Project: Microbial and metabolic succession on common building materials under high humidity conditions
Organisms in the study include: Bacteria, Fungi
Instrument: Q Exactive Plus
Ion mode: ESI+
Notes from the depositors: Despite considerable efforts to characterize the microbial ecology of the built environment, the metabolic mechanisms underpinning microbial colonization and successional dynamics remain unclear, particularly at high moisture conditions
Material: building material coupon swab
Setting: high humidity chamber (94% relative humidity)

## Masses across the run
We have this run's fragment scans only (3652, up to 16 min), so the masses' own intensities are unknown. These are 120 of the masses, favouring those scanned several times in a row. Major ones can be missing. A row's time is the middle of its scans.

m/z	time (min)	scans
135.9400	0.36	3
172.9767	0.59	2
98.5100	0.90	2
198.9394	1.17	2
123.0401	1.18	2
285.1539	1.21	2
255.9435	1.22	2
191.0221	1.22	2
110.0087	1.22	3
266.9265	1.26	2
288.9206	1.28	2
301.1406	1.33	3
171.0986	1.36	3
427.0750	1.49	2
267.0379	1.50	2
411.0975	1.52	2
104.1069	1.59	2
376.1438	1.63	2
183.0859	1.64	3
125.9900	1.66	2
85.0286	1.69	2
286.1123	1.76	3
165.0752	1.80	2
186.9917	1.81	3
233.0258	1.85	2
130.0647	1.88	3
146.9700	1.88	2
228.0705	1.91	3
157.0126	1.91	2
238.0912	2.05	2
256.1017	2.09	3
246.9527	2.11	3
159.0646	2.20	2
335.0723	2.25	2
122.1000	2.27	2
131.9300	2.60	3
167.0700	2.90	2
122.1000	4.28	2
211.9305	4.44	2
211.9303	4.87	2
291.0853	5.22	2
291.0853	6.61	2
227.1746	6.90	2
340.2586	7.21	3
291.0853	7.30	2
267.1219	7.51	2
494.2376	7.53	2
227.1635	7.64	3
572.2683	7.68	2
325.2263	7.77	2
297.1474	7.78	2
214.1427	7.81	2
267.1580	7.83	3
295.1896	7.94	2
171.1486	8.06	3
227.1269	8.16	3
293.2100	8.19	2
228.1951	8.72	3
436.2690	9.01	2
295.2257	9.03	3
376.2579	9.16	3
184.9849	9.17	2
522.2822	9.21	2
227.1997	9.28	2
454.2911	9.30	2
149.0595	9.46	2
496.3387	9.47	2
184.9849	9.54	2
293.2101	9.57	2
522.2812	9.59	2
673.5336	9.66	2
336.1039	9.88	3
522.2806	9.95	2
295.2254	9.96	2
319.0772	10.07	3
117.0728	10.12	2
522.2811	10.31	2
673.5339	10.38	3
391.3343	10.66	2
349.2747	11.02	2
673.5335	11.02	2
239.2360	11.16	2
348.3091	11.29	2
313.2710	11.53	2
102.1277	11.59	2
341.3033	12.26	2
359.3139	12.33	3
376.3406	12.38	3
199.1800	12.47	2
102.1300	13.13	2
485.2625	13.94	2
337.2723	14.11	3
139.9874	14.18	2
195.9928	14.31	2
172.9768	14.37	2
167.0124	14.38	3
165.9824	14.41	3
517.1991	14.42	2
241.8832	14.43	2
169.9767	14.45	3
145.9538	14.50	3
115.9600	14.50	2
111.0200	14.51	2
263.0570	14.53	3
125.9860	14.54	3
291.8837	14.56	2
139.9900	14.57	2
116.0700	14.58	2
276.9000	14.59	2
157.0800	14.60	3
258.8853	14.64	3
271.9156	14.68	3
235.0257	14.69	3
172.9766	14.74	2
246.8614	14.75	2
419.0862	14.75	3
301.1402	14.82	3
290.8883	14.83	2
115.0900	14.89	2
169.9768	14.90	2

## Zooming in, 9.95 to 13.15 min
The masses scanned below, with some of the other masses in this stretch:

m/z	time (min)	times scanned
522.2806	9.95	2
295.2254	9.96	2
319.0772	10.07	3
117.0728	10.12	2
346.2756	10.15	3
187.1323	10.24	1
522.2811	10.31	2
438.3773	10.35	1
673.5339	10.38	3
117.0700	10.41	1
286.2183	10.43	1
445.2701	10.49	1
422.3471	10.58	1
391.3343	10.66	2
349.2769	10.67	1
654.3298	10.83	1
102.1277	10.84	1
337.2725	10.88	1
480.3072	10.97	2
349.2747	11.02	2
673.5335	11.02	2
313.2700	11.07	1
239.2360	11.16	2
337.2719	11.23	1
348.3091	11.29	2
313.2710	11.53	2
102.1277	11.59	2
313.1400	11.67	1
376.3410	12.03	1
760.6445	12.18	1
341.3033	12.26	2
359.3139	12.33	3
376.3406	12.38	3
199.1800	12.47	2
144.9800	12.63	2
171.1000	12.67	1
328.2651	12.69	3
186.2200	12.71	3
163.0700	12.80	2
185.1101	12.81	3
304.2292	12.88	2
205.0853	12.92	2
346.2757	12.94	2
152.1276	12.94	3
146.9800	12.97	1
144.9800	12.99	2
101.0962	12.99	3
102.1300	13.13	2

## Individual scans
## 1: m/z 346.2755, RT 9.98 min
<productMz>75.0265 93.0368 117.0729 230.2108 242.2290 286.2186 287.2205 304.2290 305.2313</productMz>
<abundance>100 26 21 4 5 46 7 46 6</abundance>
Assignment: Mass differences fit C3H6 to 304.2290. Ranked ion formulas (unconfirmed): C19H40NO2S+ 0.10.

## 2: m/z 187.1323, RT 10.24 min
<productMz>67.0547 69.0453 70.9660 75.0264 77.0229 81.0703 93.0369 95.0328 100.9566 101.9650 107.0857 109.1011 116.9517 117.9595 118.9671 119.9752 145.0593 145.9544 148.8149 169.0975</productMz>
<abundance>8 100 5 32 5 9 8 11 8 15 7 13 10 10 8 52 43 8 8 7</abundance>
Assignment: The ion is C10H19O3+. This scan alone may not settle the call. Much of the strong signal is not assigned to this ion.

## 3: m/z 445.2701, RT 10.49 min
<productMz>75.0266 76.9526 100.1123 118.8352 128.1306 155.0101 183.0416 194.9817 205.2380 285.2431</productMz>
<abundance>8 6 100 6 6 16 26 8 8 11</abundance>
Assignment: Ion formula probably C23H42O6P+. Another ion of the same compound would help confirm this. Much of the strong signal is not assigned to this ion.

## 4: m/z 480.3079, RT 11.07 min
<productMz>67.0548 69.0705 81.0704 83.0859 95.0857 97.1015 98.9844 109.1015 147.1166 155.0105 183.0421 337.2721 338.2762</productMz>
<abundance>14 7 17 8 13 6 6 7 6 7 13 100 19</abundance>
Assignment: Tentatively CCCCCC=CCC=CCCCCCCCC(=O)OCC(O)COP(=O)(O)OCC or a related isomer (C23H43O7P, [M+NH4]+). Class: Glycerophospholipids.
Chance of each structure for C23H43O7P [M+NH4]+: CCCCCC=CCC=CCCCCCCCC(=O)OCC(O)COP(=O)(O)OCC 0.37 | CCCCCC=CCC=CCCCCCCCC(=O)OC(CO)COP(=O)(O)OCC (in silico) 0.04 | none of these 0.59

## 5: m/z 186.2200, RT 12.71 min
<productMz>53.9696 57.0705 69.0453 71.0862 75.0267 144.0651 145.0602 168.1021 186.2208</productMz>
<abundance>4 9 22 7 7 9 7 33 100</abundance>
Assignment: Ion formula probably C12H28N+. This scan alone may not settle the call.

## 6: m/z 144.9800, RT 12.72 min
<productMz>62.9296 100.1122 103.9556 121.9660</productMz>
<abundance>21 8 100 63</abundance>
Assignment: Reads as inorganic or metal-containing ion. This scan alone may not settle the call.

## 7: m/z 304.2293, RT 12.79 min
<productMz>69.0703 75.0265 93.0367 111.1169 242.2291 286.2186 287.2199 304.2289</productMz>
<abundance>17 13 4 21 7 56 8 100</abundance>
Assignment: Mass differences fit H2O to 286.2186. Small ions: 111.1169 C8H15+, 69.0703 C5H9+. Ranked ion formulas (unconfirmed): C16H34NO2S+ 0.46.

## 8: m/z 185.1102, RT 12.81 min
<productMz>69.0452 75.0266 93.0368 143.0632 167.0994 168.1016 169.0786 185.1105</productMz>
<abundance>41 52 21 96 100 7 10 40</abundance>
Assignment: Mass differences fit H2O to 167.0994, C3H6 to 143.0632. Small ions: 69.0452 C3H5N2+.

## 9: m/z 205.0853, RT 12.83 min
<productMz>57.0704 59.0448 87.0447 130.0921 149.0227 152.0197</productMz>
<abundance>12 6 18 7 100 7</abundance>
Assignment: Mass differences fit C4H8 to 149.0227. Tentatively Monobutyl phthalate, CCCCOC(=O)c1ccccc1C(=O)O (C12H14O4, [M+H-H2O]+).
Chance of each structure for C12H14O4 [M+H-H2O]+: Monobutyl phthalate, CCCCOC(=O)c1ccccc1C(=O)O 0.65 | none of these 0.35

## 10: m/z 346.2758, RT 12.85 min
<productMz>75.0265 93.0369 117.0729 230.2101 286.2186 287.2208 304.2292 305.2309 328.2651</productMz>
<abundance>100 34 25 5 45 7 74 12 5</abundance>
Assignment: Mass differences fit C3H6 to 304.2292. Ranked ion formulas (unconfirmed): C19H40NO2S+ 0.24.

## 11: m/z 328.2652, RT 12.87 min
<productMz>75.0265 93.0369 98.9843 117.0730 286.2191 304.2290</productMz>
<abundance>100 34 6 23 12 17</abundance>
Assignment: Mass differences fit C3H6 to 286.2191. Ranked ion formulas (unconfirmed): C19H38NOS+ 0.29.

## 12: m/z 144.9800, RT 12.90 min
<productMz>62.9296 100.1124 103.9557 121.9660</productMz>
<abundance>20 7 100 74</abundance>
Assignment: Reads as inorganic or metal-containing ion.

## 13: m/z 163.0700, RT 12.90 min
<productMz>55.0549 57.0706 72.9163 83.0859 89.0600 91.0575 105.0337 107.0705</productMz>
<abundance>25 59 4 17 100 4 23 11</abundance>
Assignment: Small ions: 107.0705 C4H11O3+, 89.0600 C4H9O2+. Often a marker: 89.0600 (polyethylene glycol unit); isomers are possible. Ranked ion formulas (unconfirmed): C5H11N2O4+ 0.36.

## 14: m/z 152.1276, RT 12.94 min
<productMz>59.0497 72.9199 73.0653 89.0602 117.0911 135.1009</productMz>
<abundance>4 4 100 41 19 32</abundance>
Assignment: Mass differences fit NH3 to 135.1009, H2O + NH3 to 117.0911. [M+NH4]+ of C6H14O3, probably 2-(2-Ethoxyethoxy)ethanol, CCOCCOCCO. Class: Organooxygen compounds.
Chance of each structure for C6H14O3 [M+NH4]+: 2-(2-Ethoxyethoxy)ethanol, CCOCCOCCO 0.81 | none of these 0.19

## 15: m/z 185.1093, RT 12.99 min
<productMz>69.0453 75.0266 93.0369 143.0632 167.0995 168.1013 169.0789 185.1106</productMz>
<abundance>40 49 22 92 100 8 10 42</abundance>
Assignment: Mass differences fit H2O to 167.0995, C3H6 to 143.0632. Small ions: 69.0453 C3H5N2+.

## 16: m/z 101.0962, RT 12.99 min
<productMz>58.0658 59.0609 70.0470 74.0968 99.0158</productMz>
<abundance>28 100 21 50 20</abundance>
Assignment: Small ions: 59.0609 C2H7N2+, 58.0658 C3H8N+.

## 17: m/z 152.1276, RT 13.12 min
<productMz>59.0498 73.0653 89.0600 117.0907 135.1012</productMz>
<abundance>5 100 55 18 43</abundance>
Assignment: Mass differences fit NH3 to 135.1012, H2O + NH3 to 117.0907. [M+NH4]+ of C6H14O3, probably 2-(2-Ethoxyethoxy)ethanol, CCOCCOCCO. Class: Organooxygen compounds.
Chance of each structure for C6H14O3 [M+NH4]+: 2-(2-Ethoxyethoxy)ethanol, CCOCCOCCO 0.81 | none of these 0.19

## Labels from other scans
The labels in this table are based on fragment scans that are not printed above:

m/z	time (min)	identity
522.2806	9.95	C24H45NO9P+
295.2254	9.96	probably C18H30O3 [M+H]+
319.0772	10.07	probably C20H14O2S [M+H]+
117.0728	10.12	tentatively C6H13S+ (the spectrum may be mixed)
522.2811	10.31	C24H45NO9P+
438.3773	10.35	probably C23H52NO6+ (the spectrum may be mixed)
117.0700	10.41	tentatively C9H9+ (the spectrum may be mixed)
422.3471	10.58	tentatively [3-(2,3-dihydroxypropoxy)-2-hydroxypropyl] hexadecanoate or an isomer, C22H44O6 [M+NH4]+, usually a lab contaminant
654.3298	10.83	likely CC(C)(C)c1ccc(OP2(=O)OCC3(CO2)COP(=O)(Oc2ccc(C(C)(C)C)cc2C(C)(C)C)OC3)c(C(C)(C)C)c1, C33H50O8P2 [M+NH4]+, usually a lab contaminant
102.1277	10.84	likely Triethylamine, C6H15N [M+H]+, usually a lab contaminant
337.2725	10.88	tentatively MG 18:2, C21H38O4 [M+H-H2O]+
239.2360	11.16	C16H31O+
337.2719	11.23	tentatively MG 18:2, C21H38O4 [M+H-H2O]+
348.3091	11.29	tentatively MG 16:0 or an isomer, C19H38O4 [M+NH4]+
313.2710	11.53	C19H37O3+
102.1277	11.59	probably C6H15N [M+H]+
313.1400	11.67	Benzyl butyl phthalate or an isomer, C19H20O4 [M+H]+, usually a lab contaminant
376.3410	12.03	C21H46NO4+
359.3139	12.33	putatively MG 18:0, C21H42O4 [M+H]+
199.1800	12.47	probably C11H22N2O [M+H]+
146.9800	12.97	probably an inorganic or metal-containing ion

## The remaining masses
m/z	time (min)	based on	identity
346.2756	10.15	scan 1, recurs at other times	no label (perhaps background, or a peak's tail)
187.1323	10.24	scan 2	probably C10H19O3+ (the spectrum may be mixed)
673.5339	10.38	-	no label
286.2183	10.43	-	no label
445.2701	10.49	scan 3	tentatively C23H42O6P+ (the spectrum may be mixed)
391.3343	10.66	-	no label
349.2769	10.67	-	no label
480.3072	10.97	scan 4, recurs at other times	tentatively CCCCCC=CCC=CCCCCCCCC(=O)OCC(O)COP(=O)(O)OCC or an isomer, C23H43O7P [M+NH4]+ (perhaps background, or a peak's tail)
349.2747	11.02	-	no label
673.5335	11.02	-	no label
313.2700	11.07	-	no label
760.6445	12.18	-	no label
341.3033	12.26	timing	probably [M+H-H2O]+ of the molecule that gives 359.3139 (putatively MG 18:0)
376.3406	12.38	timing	probably [M+NH4]+ of the molecule that gives 359.3139 (putatively MG 18:0)
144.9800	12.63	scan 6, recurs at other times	probably an inorganic or metal-containing ion (perhaps background, or a peak's tail)
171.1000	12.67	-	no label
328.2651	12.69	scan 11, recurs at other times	no label (perhaps background, or a peak's tail)
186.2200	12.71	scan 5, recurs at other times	tentatively C12H28N+ (perhaps background, or a peak's tail)
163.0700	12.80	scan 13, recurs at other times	no label (perhaps background, or a peak's tail)
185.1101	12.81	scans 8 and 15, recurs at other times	no label (perhaps background, or a peak's tail)
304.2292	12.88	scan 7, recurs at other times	no label (perhaps background, or a peak's tail)
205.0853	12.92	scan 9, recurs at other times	tentatively Monobutyl phthalate, C12H14O4 [M+H-H2O]+, usually a lab contaminant (perhaps background, or a peak's tail)
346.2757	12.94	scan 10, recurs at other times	no label (perhaps background, or a peak's tail)
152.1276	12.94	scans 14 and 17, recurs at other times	likely 2-(2-Ethoxyethoxy)ethanol, C6H14O3 [M+NH4]+, usually a lab contaminant (perhaps background, or a peak's tail)
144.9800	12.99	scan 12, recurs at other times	probably an inorganic or metal-containing ion (perhaps background, or a peak's tail)
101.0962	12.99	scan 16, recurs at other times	no label (perhaps background, or a peak's tail)
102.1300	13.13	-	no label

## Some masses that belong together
- At 12.33 min, 3 masses probably come from one molecule, putatively MG 18:0 (C21H42O4): 359.3139 [M+H]+, 376.3406 [M+NH4]+ and 341.3033 [M+H-H2O]+.